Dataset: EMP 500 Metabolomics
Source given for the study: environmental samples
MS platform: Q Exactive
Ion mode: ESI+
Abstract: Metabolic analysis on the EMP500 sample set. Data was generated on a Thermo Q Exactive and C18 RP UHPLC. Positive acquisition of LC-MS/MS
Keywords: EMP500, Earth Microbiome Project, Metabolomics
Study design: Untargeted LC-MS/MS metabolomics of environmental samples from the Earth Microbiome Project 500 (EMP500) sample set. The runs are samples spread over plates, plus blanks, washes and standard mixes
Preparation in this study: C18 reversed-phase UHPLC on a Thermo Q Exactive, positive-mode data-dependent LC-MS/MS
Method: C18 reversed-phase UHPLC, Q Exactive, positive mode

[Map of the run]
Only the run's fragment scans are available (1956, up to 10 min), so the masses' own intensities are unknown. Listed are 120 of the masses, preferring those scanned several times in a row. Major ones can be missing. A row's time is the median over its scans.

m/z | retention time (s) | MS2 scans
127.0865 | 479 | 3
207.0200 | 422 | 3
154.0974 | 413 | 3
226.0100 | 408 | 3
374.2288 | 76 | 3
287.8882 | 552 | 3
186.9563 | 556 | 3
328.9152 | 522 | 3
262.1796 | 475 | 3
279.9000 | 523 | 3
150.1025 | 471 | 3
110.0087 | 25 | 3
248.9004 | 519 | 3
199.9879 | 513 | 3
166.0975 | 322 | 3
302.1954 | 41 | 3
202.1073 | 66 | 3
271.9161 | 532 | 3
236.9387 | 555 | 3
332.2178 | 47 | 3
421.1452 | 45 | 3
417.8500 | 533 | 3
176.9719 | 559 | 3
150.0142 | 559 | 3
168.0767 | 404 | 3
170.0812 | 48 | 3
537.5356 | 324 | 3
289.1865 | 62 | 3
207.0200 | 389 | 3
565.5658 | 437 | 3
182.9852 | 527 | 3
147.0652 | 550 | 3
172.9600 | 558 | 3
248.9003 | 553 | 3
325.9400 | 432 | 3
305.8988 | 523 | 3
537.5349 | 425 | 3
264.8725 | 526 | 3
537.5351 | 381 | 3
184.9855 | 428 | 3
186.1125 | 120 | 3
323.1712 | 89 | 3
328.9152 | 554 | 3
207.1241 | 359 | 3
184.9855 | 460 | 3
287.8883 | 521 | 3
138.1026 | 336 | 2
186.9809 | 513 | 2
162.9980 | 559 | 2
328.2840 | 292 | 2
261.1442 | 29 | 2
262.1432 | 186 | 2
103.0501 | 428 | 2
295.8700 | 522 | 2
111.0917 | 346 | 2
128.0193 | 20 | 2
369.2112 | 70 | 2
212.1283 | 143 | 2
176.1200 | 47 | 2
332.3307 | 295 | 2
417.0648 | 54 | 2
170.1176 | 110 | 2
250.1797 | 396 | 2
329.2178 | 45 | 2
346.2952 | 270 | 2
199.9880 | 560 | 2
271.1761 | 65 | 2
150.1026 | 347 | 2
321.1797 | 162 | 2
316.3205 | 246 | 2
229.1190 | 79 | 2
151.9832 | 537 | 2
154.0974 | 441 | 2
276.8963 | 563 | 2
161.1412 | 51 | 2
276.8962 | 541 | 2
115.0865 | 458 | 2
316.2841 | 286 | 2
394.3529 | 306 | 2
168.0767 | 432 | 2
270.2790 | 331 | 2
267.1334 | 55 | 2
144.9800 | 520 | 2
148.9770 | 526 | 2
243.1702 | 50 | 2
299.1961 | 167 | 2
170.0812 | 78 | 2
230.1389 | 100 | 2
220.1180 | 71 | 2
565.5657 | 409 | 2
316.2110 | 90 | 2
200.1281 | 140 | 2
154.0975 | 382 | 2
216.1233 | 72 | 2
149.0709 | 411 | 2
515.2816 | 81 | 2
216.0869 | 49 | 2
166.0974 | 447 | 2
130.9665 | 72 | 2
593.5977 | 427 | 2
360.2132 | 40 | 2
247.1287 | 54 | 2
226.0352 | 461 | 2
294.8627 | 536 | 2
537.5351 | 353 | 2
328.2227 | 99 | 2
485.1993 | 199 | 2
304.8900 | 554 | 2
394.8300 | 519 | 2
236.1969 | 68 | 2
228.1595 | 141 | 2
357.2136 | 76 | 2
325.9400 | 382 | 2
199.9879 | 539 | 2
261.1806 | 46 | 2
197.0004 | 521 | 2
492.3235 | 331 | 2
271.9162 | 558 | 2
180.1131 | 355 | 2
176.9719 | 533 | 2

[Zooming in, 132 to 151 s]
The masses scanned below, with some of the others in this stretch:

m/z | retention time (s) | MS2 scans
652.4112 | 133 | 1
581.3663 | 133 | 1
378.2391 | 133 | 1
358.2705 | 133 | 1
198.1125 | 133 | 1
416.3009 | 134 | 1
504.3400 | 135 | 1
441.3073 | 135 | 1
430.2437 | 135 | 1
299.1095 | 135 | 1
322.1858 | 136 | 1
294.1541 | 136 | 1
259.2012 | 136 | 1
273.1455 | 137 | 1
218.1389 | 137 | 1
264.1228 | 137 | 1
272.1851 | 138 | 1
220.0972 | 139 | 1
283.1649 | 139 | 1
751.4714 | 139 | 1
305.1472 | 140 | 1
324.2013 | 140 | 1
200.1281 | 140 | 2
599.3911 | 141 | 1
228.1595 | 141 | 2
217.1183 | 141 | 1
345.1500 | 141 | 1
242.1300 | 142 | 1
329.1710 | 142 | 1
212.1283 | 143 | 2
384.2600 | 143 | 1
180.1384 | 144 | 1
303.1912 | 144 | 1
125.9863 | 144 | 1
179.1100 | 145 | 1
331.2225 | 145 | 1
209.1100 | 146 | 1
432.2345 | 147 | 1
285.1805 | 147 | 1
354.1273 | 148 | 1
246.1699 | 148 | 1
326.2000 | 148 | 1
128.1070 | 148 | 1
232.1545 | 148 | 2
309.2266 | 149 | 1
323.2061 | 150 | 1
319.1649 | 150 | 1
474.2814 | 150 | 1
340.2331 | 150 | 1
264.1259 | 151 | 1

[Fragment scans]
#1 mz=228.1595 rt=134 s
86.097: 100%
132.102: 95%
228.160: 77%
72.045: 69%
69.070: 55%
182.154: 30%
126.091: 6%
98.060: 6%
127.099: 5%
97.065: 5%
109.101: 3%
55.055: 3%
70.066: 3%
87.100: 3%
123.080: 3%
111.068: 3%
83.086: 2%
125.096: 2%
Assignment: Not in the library, but it fragments like FA 8:2 amide of leucine offset by -26.0157 = -C2H2. Formula C12H21NO3, [M+H]+. The formula is firmer than the structure.
Fragment ions:
m/z 228.160 C12H22NO3+ precursor
m/z 182.154 C11H20NO+ loss of CH2O2
m/z 132.102 C6H14NO2+ loss of C6H8O
m/z 126.091 C7H12NO+ loss of C5H10O2
m/z 123.080 C8H11O+ loss of C4H11NO2
m/z 109.101 C8H13+ loss of C4H9NO3
m/z 97.065 C6H9O+ loss of C6H13NO2
m/z 86.097 C5H12N+ loss of C7H10O3
m/z 83.086 C6H11+ loss of C6H11NO3
m/z 69.070 C5H9+ loss of C7H13NO3
m/z 55.055 C4H7+ loss of C8H15NO3

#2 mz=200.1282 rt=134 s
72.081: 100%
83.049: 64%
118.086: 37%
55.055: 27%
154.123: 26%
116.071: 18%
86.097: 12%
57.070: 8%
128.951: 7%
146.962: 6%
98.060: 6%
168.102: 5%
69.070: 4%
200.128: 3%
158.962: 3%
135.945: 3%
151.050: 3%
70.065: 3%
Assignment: Likely formula C10H17NO3 ([M+H]+, ion C10H18NO3+). Estimated probability 0.96. Likely class: Carboxylic acids and derivatives.
Fragment ions:
m/z 200.128 C10H18NO3+ precursor
m/z 168.102 C9H14NO2+ loss of CH4O
m/z 154.123 C9H16NO+ loss of CH2O2
m/z 118.086 C5H12NO2+ loss of C5H6O
m/z 116.071 C5H10NO2+ loss of C5H8O
m/z 98.060 C5H8NO+ loss of C5H10O2
m/z 86.097 C5H12N+ loss of C5H6O3
m/z 83.049 C5H7O+ loss of C5H11NO2
m/z 72.081 C4H10N+ loss of C6H8O3
m/z 57.070 C4H9+ loss of C6H9NO3
m/z 55.055 C4H7+ loss of C6H11NO3

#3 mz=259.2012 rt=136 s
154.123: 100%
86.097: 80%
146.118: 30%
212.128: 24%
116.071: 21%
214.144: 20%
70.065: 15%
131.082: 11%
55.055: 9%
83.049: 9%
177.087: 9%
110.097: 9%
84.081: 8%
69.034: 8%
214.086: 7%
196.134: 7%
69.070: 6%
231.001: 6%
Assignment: Best ion formula, uncertain: C13H27N2O3+. Estimated probability 0.59.
Fragment ions:
m/z 214.144 C11H20NO3+ loss of C2H7N
m/z 196.134 C11H18NO2+
m/z 154.123 C9H16NO+ loss of C4H11NO2
m/z 146.118 C7H16NO2+ loss of C6H11NO
m/z 131.082 C5H11N2O2+ loss of C8H16O
m/z 116.071 C5H10NO2+ loss of C8H17NO
m/z 110.097 C7H12N+ loss of C6H15NO3
m/z 86.097 C5H12N+ loss of C8H15NO3
m/z 84.081 C5H10N+ loss of C8H17NO3
m/z 83.049 C5H7O+ loss of C8H20N2O2
m/z 70.065 C4H8N+ loss of C9H19NO3
m/z 69.070 C5H9+ loss of C8H18N2O3
m/z 69.034 C4H5O+ loss of C9H22N2O2
m/z 55.055 C4H7+

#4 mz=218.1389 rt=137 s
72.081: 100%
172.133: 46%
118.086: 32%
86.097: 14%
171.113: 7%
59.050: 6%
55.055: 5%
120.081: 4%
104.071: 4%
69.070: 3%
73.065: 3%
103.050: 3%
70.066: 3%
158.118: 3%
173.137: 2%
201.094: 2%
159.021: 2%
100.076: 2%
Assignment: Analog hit: methyl 2-[(2-hydroxy-3-methylbutanoyl)amino]-3-methylbutanoate [IIN-based: Match] | COC(=O)C(NC(=O)C(O)C(C)C)C(C)C | [M+H]+ | delta -14.0157 | -CH2. Ion C10H20NO4+, neutral C10H19NO4. Likely change: one CH2 fewer (demethylated form or lower homolog). The formula is firmer than the structure.
Fragment ions:
m/z 172.133 C9H18NO2+ loss of CH2O2
m/z 158.118 C8H16NO2+ loss of C2H4O2
m/z 118.086 C5H12NO2+ loss of C5H8O2
m/z 100.076 C5H10NO+ loss of C5H10O3
m/z 73.065 C4H9O+ loss of C6H11NO3
m/z 72.081 C4H10N+ loss of C6H10O4
m/z 59.050 C3H7O+ loss of C7H13NO3
m/z 55.055 C4H7+ loss of C6H13NO4

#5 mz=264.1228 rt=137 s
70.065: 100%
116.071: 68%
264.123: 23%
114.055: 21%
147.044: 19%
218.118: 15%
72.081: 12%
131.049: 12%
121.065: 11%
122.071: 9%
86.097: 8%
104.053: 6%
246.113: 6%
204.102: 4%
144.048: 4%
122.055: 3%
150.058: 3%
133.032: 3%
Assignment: [M+H]+ of C14H17NO4; best candidate, uncertain: O=C(O)C1CCCN1C(=O)C(O)Cc1ccccc1. Estimated probability 0.61. Likely class: Carboxylic acids and derivatives.
Fragment ions:
m/z 264.123 C14H18NO4+ precursor
m/z 246.113 C14H16NO3+ loss of H2O
m/z 218.118 C13H16NO2+ loss of CH2O2
m/z 204.102 C12H14NO2+ loss of C2H4O2
m/z 147.044 C9H7O2+ loss of C5H11NO2
m/z 131.049 C9H7O+ loss of C5H11NO3
m/z 121.065 C8H9O+ loss of C6H9NO3
m/z 116.071 C5H10NO2+ loss of C9H8O2
m/z 114.055 C5H8NO2+ loss of C9H10O2
m/z 86.097 C5H12N+ loss of C9H6O4
m/z 72.081 C4H10N+ loss of C10H8O4
m/z 70.065 C4H8N+ loss of C10H10O4
Possible structures for C14H17NO4 [M+H]+ (probability):
O=C(O)C1CCCN1C(=O)C(O)Cc1ccccc1, p=0.61
none of these, p=0.39

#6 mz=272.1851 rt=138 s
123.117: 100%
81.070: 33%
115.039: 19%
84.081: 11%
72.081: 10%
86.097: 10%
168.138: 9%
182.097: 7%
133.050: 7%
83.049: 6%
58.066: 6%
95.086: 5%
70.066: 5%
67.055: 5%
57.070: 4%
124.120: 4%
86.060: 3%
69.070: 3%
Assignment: [M+H]+ of C14H25NO4; best candidate, uncertain: CC1(C)CC(OC(=O)CCCC(=O)O)CC(C)(C)N1. Estimated probability 0.60.
Fragment ions:
m/z 168.138 C10H18NO+ loss of C4H8O3
m/z 133.050 C5H9O4+ loss of C9H17N
m/z 123.117 C9H15+ loss of C5H11NO4
m/z 115.039 C5H7O3+ loss of C9H19NO
m/z 95.086 C7H11+ loss of C7H15NO4
m/z 86.097 C5H12N+ loss of C9H14O4
m/z 84.081 C5H10N+ loss of C9H16O4
m/z 83.049 C5H7O+ loss of C9H19NO3
m/z 81.070 C6H9+ loss of C8H17NO4
m/z 72.081 C4H10N+
m/z 70.066 C4H8N+
m/z 67.055 C5H7+
m/z 58.066 C3H8N+
m/z 57.070 C4H9+
Possible structures for C14H25NO4 [M+H]+ (probability):
CC1(C)CC(OC(=O)CCCC(=O)O)CC(C)(C)N1, p=0.60
CC(CC(=O)OC1CC(C)(C)NC(C)(C)C1)C(=O)O, p=0.04
COC(=O)CCC(=O)OC1CC(C)(C)NC(C)(C)C1, p=0.03
none of these, p=0.33

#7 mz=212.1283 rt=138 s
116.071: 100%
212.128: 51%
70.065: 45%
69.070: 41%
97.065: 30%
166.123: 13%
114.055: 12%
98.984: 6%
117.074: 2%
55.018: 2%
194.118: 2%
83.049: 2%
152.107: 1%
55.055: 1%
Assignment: Ion formula C11H18NO3+; adduct and structure open. Estimated probability 1.00. Likely class: Carboxylic acids and derivatives.
Fragment ions:
m/z 212.128 C11H18NO3+ precursor
m/z 166.123 C10H16NO+ loss of CH2O2
m/z 116.071 C5H10NO2+ loss of C6H8O
m/z 114.055 C5H8NO2+ loss of C6H10O
m/z 97.065 C6H9O+ loss of C5H9NO2
m/z 70.065 C4H8N+ loss of C7H10O3
m/z 69.070 C5H9+ loss of C6H9NO3

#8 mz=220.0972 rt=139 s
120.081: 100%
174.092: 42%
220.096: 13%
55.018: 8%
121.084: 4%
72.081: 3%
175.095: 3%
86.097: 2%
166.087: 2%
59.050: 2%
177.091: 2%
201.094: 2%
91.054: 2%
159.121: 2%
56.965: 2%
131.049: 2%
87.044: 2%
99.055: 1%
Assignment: Ion formula C12H14NO3+; adduct and structure open. Estimated probability 0.99. Likely class: Carboxylic acids and derivatives.
Fragment ions:
m/z 220.096 C12H14NO3+ precursor
m/z 174.092 C11H12NO+ loss of CH2O2
m/z 120.081 C8H10N+ loss of C4H4O3
m/z 55.018 C3H3O+ loss of C9H11NO2

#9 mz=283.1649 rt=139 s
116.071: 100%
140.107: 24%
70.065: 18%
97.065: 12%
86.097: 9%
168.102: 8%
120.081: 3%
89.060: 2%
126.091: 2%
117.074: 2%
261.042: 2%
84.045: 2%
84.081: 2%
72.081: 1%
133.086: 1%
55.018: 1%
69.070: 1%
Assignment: Likely formula C14H22N2O4 ([M+H]+, ion C14H23N2O4+). Estimated probability 0.81. Likely class: Carboxylic acids and derivatives.
Fragment ions:
m/z 168.102 C9H14NO2+ loss of C5H9NO2
m/z 140.107 C8H14NO+ loss of C6H9NO3
m/z 116.071 C5H10NO2+ loss of C9H13NO2
m/z 97.065 C6H9O+ loss of C8H14N2O3
m/z 86.097 C5H12N+ loss of C9H11NO4
m/z 70.065 C4H8N+
Possible structures for C14H22N2O4 [M+H]+ (probability):
CCCC=CC(=O)NC(C)C(=O)N1CCCC1C(=O)O (in silico), p=0.11
C=CC(=O)NC(C(=O)N1CCCC1C(=O)O)C(C)CC (in silico), p=0.03
none of these, p=0.86

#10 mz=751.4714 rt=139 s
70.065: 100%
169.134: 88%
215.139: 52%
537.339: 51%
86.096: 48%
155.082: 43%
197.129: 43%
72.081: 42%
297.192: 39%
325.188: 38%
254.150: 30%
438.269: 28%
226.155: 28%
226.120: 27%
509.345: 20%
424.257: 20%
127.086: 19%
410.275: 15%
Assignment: Likely formula C36H62N8O9 ([M+H]+, ion C36H63N8O9+). Estimated probability 0.91. Likely class: Polypeptides.
Fragment ions:
m/z 537.339 C26H45N6O6+
m/z 424.257 C20H34N5O5+
m/z 254.150 C12H20N3O3+
m/z 226.155 C11H20N3O2+
m/z 226.120 C10H16N3O3+
m/z 215.139 C10H19N2O3+
m/z 197.129 C10H17N2O2+
m/z 169.134 C9H17N2O+
m/z 155.082 C7H11N2O2+
m/z 127.086 C6H11N2O+
m/z 86.096 C5H12N+
m/z 72.081 C4H10N+
m/z 70.065 C4H8N+

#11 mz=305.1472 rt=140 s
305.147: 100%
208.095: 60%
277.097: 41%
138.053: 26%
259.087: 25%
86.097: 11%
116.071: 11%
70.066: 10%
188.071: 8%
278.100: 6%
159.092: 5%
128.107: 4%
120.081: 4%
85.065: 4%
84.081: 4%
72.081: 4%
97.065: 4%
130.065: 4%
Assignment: Appears at about the same time as scan 9, and the two masses fit one molecule, C14H22N2O4, as [M+H]+ there and [M+Na]+ here. The ion is then C14H22N2NaO4+.
Fragment ions:
m/z 305.147 C14H22N2NaO4+ precursor
m/z 208.095 C9H15NNaO3+ loss of C5H7NO
m/z 188.071 C11H10NO2+
m/z 159.092 C10H11N2+
m/z 138.053 C5H9NNaO2+ loss of C9H13NO2
m/z 130.065 C9H8N+
m/z 128.107 C7H14NO+ loss of C7H8NNaO3
m/z 120.081 C8H10N+ loss of C6H12NNaO4
m/z 116.071 C5H10NO2+ loss of C9H12NNaO2
m/z 97.065 C6H9O+
m/z 86.097 C5H12N+
m/z 85.065 C5H9O+
m/z 84.081 C5H10N+
m/z 72.081 C4H10N+
m/z 70.066 C4H8N+
Possible structures for C14H22N2O4 [M+Na]+ (probability):
CCCC=CC(=O)NC(C)C(=O)N1CCCC1C(=O)O (in silico), p=0.11
none of these, p=0.89

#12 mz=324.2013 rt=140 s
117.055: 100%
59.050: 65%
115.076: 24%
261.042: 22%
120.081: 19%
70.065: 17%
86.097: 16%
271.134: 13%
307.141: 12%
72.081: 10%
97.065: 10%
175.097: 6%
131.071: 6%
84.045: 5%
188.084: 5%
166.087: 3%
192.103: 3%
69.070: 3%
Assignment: Best ion formula, uncertain: C14H30NO7+. This ion alone may not settle the call. Estimated probability 0.59.
Fragment ions:
m/z 175.097 C8H15O4+ loss of C6H15NO3
m/z 131.071 C6H11O3+ loss of C8H19NO4
m/z 120.081 C8H10N+
m/z 117.055 C5H9O3+
m/z 115.076 C6H11O2+
m/z 97.065 C6H9O+
m/z 86.097 C5H12N+
m/z 84.045 C4H6NO+
m/z 72.081 C4H10N+
m/z 70.065 C4H8N+
m/z 59.050 C3H7O+

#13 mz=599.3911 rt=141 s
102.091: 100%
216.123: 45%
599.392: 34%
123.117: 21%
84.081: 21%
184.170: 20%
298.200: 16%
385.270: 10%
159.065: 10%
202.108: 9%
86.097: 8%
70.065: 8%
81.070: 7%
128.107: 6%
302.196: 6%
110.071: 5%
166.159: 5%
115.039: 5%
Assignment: Low-mass fragments fit 128.107 C7H14NO+, 123.117 C9H15+, 102.091 C5H12NO+, 86.097 C5H12N+, 84.081 C5H10N+, 81.070 C6H9+, 70.065 C4H8N+. Ranked ion formulas (unconfirmed): C31H55N2O9+ 0.22.

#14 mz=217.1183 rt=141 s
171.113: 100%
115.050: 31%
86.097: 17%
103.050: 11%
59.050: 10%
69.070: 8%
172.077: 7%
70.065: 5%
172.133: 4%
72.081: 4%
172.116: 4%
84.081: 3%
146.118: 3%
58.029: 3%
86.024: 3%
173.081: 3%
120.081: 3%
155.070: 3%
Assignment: Likely formula C9H16N2O4 ([M+H]+, ion C9H17N2O4+). Estimated probability 0.99. Likely class: Carboxylic acids and derivatives.
Fragment ions:
m/z 171.113 C8H15N2O2+ loss of CH2O2
m/z 115.050 C4H7N2O2+ loss of C5H10O2
m/z 103.050 C3H7N2O2+ loss of C6H10O2
m/z 86.097 C5H12N+ loss of C4H5NO4
m/z 72.081 C4H10N+ loss of C5H7NO4
m/z 70.065 C4H8N+ loss of C5H9NO4
m/z 69.070 C5H9+ loss of C4H8N2O4
m/z 59.050 C3H7O+ loss of C6H10N2O3

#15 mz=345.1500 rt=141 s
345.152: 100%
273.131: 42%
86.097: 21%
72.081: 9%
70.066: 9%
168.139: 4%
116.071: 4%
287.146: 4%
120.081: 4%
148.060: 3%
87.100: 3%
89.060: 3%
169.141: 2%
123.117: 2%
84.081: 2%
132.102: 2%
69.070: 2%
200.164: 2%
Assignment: Low-mass fragments fit 168.139 C10H18NO+, 123.117 C9H15+, 120.081 C8H10N+, 116.071 C5H10NO2+, 89.060 C4H9O2+, 86.097 C5H12N+, 84.081 C5H10N+, 72.081 C4H10N+, 70.066 C4H8N+.

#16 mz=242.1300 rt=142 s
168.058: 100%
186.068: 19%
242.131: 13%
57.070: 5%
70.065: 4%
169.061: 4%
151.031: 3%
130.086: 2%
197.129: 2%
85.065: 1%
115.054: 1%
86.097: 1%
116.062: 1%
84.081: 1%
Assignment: Best structure, with high confidence: threo-Dihydrobupropion, CC(NC(C)(C)C)C(O)c1cccc(Cl)c1 (C13H20ClNO, [M+H]+). Estimated probability 0.96. Likely class: Benzene and substituted derivatives.
Fragment ions:
m/z 242.131 C13H21ClNO+ precursor
m/z 186.068 C9H13ClNO+ loss of C4H8
m/z 168.058 C9H11ClN+ loss of C4H10O
m/z 57.070 C4H9+ loss of C9H12ClNO
Possible structures for C13H20ClNO [M+H]+ (probability):
threo-Dihydrobupropion, CC(NC(C)(C)C)C(O)c1cccc(Cl)c1, p=0.96
none of these, p=0.04

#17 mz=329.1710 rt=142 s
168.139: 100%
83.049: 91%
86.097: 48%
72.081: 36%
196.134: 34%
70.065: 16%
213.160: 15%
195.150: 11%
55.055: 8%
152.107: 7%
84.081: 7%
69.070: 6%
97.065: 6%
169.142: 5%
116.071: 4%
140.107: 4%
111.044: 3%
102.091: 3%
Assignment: Likely formula C15H24N2O6 ([M+H]+, ion C15H25N2O6+). Estimated probability 0.93.
Fragment ions:
m/z 213.160 C11H21N2O2+ loss of C4H4O4
m/z 196.134 C11H18NO2+ loss of C4H7NO4
m/z 195.150 C11H19N2O+ loss of C4H6O5
m/z 168.139 C10H18NO+ loss of C5H7NO5
m/z 152.107 C9H14NO+ loss of C6H11NO5
m/z 116.071 C5H10NO2+
m/z 97.065 C6H9O+
m/z 86.097 C5H12N+
m/z 84.081 C5H10N+
m/z 83.049 C5H7O+
m/z 72.081 C4H10N+
m/z 70.065 C4H8N+
m/z 69.070 C5H9+
m/z 55.055 C4H7+

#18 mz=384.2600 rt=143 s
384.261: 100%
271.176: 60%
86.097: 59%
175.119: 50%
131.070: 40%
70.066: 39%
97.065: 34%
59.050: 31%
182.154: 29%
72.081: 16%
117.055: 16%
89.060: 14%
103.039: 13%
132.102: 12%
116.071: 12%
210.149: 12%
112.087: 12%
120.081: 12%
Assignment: Likely formula C18H33N5O4 ([M+H]+, ion C18H34N5O4+). Estimated probability 0.92.
Fragment ions:
m/z 384.261 C18H34N5O4+ precursor
m/z 271.176 C12H23N4O3+ loss of C6H11NO
m/z 210.149 C12H20NO2+ loss of C6H14N4O2
m/z 182.154 C11H20NO+
m/z 175.119 C6H15N4O2+
m/z 132.102 C6H14NO2+
m/z 131.070 C6H11O3+
m/z 120.081 C8H10N+
m/z 117.055 C5H9O3+
m/z 116.071 C5H10NO2+
m/z 112.087 C5H10N3+
m/z 103.039 C4H7O3+
m/z 97.065 C6H9O+
m/z 86.097 C5H12N+
m/z 72.081 C4H10N+
m/z 70.066 C4H8N+
m/z 59.050 C3H7O+

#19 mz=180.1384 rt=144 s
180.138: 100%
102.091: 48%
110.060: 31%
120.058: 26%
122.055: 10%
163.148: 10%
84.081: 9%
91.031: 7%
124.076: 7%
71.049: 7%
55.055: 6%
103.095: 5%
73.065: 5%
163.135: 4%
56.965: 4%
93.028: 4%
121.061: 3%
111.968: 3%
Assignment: Ion formula C11H18NO+; adduct and structure open. Estimated probability 0.97.
Fragment ions:
m/z 180.138 C11H18NO+ precursor
m/z 124.076 C7H10NO+ loss of C4H8
m/z 120.058 C8H8O+•
m/z 110.060 C6H8NO+ loss of C5H10
m/z 102.091 C5H12NO+ loss of C6H6
m/z 84.081 C5H10N+ loss of C6H8O
m/z 73.065 C4H9O+ loss of C7H9N
m/z 71.049 C4H7O+ loss of C7H11N
m/z 55.055 C4H7+ loss of C7H11NO

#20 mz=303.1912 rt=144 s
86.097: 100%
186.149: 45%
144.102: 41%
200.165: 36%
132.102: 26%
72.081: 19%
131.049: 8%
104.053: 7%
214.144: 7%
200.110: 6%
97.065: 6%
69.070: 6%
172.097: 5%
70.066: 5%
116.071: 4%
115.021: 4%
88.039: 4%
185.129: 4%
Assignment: Ion formula C14H27N2O5+; adduct and structure open. This ion alone may not settle the call. Estimated probability 0.96.
Fragment ions:
m/z 214.144 C11H20NO3+ loss of C3H7NO2
m/z 200.165 C11H22NO2+ loss of C3H5NO3
m/z 186.149 C10H20NO2+ loss of C4H7NO3
m/z 172.097 C8H14NO3+ loss of C6H13NO2
m/z 144.102 C7H14NO2+ loss of C7H13NO3
m/z 132.102 C6H14NO2+ loss of C8H13NO3
m/z 131.049 C9H7O+
m/z 116.071 C5H10NO2+ loss of C9H17NO3
m/z 97.065 C6H9O+
m/z 86.097 C5H12N+
m/z 72.081 C4H10N+
m/z 70.066 C4H8N+
m/z 69.070 C5H9+

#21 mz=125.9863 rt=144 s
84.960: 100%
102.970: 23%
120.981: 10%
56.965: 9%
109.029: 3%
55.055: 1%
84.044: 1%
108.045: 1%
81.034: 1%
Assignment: Likely calcium adduct ion: CaC3H4NO2+. Estimated probability 0.65.

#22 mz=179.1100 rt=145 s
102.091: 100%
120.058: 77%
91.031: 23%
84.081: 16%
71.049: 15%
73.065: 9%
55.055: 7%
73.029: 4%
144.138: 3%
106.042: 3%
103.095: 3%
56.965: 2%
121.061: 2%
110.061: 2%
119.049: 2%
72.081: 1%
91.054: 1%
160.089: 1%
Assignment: Low-mass fragments fit 102.091 C5H12NO+, 73.065 C4H9O+.

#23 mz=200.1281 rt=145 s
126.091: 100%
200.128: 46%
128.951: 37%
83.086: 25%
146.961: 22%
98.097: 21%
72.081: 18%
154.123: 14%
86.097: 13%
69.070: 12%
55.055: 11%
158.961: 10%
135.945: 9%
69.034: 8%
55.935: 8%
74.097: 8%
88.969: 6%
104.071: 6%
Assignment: Ion formula C10H18NO3+; adduct and structure open. Estimated probability 0.97.
Fragment ions:
m/z 200.128 C10H18NO3+ precursor
m/z 154.123 C9H16NO+ loss of CH2O2
m/z 126.091 C7H12NO+ loss of C3H6O2
m/z 104.071 C4H10NO2+ loss of C6H8O
m/z 98.097 C6H12N+ loss of C4H6O3
m/z 86.097 C5H12N+ loss of C5H6O3
m/z 83.086 C6H11+ loss of C4H7NO3
m/z 74.097 C4H12N+ loss of C6H6O3
m/z 72.081 C4H10N+ loss of C6H8O3
m/z 69.070 C5H9+ loss of C5H9NO3
m/z 69.034 C4H5O+ loss of C6H13NO2
m/z 55.055 C4H7+ loss of C6H11NO3

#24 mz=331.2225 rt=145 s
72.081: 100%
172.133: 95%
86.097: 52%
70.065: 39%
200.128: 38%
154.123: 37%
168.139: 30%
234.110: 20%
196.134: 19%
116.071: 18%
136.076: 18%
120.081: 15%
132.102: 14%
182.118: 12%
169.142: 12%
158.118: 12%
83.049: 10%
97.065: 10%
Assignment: Likely formula C16H30N2O5 ([M+H]+, ion C16H31N2O5+). Estimated probability 0.98. Likely class: Carboxylic acids and derivatives.
Fragment ions:
m/z 200.128 C10H18NO3+ loss of C6H13NO2
m/z 196.134 C11H18NO2+ loss of C5H13NO3
m/z 182.118 C10H16NO2+ loss of C6H15NO3
m/z 172.133 C9H18NO2+ loss of C7H13NO3
m/z 168.139 C10H18NO+ loss of C6H13NO4
m/z 158.118 C8H16NO2+ loss of C8H15NO3
m/z 154.123 C9H16NO+ loss of C7H15NO4
m/z 136.076 C8H10NO+
m/z 132.102 C6H14NO2+ loss of C10H17NO3
m/z 120.081 C8H10N+
m/z 116.071 C5H10NO2+
m/z 97.065 C6H9O+
m/z 86.097 C5H12N+
m/z 83.049 C5H7O+
m/z 72.081 C4H10N+
m/z 70.065 C4H8N+

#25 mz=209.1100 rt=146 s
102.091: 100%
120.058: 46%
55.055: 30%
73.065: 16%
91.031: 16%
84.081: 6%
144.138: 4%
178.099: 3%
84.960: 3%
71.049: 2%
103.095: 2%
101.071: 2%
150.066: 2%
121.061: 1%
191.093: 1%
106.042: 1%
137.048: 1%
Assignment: Low-mass fragments fit 84.081 C5H10N+, 55.055 C4H7+.

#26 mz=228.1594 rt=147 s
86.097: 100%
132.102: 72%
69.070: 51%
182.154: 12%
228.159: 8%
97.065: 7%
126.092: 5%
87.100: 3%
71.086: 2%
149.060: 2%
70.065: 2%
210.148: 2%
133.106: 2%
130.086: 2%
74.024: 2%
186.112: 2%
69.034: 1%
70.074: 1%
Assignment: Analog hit: Leu-C7:0 | CCCCCCC(=O)NC(CC(C)C)C(=O)O | [M+H]+ | delta -16.0313 | -CH4. Formula C12H21NO3, [M+H]+. The scaffold is a hypothesis.
Fragment ions:
m/z 228.159 C12H22NO3+ precursor
m/z 210.148 C12H20NO2+ loss of H2O
m/z 182.154 C11H20NO+ loss of CH2O2
m/z 132.102 C6H14NO2+ loss of C6H8O
m/z 97.065 C6H9O+ loss of C6H13NO2
m/z 86.097 C5H12N+ loss of C7H10O3
m/z 70.065 C4H8N+ loss of C8H14O3
m/z 69.070 C5H9+ loss of C7H13NO3

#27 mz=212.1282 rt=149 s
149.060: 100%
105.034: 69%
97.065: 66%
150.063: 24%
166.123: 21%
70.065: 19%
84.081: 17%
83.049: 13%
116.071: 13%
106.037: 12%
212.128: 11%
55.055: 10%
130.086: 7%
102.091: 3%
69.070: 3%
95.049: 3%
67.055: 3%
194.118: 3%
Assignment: Likely formula C11H17NO3 ([M+H]+, ion C11H18NO3+). Estimated probability 0.94. Likely class: Carboxylic acids and derivatives.
Fragment ions:
m/z 212.128 C11H18NO3+ precursor
m/z 166.123 C10H16NO+ loss of CH2O2
m/z 149.060 C9H9O2+
m/z 130.086 C6H12NO2+ loss of C5H6O
m/z 116.071 C5H10NO2+ loss of C6H8O
m/z 105.034 C7H5O+
m/z 97.065 C6H9O+ loss of C5H9NO2
m/z 84.081 C5H10N+ loss of C6H8O3
m/z 83.049 C5H7O+ loss of C6H11NO2
m/z 70.065 C4H8N+ loss of C7H10O3
m/z 55.055 C4H7+ loss of C7H11NO3

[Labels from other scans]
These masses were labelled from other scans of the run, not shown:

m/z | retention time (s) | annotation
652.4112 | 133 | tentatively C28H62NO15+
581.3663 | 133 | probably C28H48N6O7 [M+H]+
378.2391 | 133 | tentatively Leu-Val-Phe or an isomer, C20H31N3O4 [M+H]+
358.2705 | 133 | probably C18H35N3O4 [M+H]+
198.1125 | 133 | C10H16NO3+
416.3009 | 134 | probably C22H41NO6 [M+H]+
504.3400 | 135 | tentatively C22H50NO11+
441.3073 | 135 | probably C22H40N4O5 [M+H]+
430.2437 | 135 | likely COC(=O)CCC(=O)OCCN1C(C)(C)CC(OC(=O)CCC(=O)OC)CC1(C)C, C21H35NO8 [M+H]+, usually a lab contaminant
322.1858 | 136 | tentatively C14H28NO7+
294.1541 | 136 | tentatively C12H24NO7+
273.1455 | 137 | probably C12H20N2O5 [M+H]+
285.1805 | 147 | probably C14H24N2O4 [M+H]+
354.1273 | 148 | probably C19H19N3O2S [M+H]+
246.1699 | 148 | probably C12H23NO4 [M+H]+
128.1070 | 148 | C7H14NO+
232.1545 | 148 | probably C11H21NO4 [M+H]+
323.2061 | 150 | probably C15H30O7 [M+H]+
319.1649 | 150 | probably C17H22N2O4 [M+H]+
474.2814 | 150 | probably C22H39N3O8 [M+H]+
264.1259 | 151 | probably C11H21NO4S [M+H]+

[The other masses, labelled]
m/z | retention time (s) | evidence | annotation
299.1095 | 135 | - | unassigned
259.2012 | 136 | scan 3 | tentatively C13H27N2O3+
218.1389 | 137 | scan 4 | probably C10H19NO4 [M+H]+
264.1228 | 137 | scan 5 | tentatively O=C(O)C1CCCN1C(=O)C(O)Cc1ccccc1, C14H17NO4 [M+H]+
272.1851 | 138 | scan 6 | tentatively CC1(C)CC(OC(=O)CCCC(=O)O)CC(C)(C)N1, C14H25NO4 [M+H]+
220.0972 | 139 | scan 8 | C12H14NO3+
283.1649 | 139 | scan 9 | probably C14H22N2O4 [M+H]+
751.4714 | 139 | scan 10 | probably C36H62N8O9 [M+H]+
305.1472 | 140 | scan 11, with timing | probably [M+Na]+ of the molecule that gives 283.1649 (C14H22N2O4)
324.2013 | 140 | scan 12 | tentatively C14H30NO7+
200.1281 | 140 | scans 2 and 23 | probably C10H17NO3 [M+H]+
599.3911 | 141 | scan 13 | unassigned
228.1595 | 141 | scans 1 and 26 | probably C12H21NO3 [M+H]+
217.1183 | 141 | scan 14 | probably C9H16N2O4 [M+H]+
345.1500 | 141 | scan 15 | unassigned
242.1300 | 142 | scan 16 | threo-Dihydrobupropion, C13H20ClNO [M+H]+
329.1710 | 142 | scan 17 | probably C15H24N2O6 [M+H]+
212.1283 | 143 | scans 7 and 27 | probably C11H17NO3 [M+H]+
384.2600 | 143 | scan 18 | probably C18H33N5O4 [M+H]+
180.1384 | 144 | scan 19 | C11H18NO+
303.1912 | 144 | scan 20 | probably C14H27N2O5+
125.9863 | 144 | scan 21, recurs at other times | probably a calcium adduct ion (perhaps background, or a peak's tail)
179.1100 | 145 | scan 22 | unassigned
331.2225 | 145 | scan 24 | probably C16H30N2O5 [M+H]+
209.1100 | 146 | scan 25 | unassigned
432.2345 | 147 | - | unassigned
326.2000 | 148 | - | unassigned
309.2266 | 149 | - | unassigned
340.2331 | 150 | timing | probably [M+NH4]+ of the molecule that gives 323.2061 (C15H30O7)

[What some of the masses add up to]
- At 139 s, 2 masses probably come from one molecule, C14H22N2O4: 283.1649 [M+H]+ and 305.1472 [M+Na]+.
- At 150 s, 2 masses probably come from one molecule, C15H30O7: 323.2061 [M+H]+ and 340.2331 [M+NH4]+.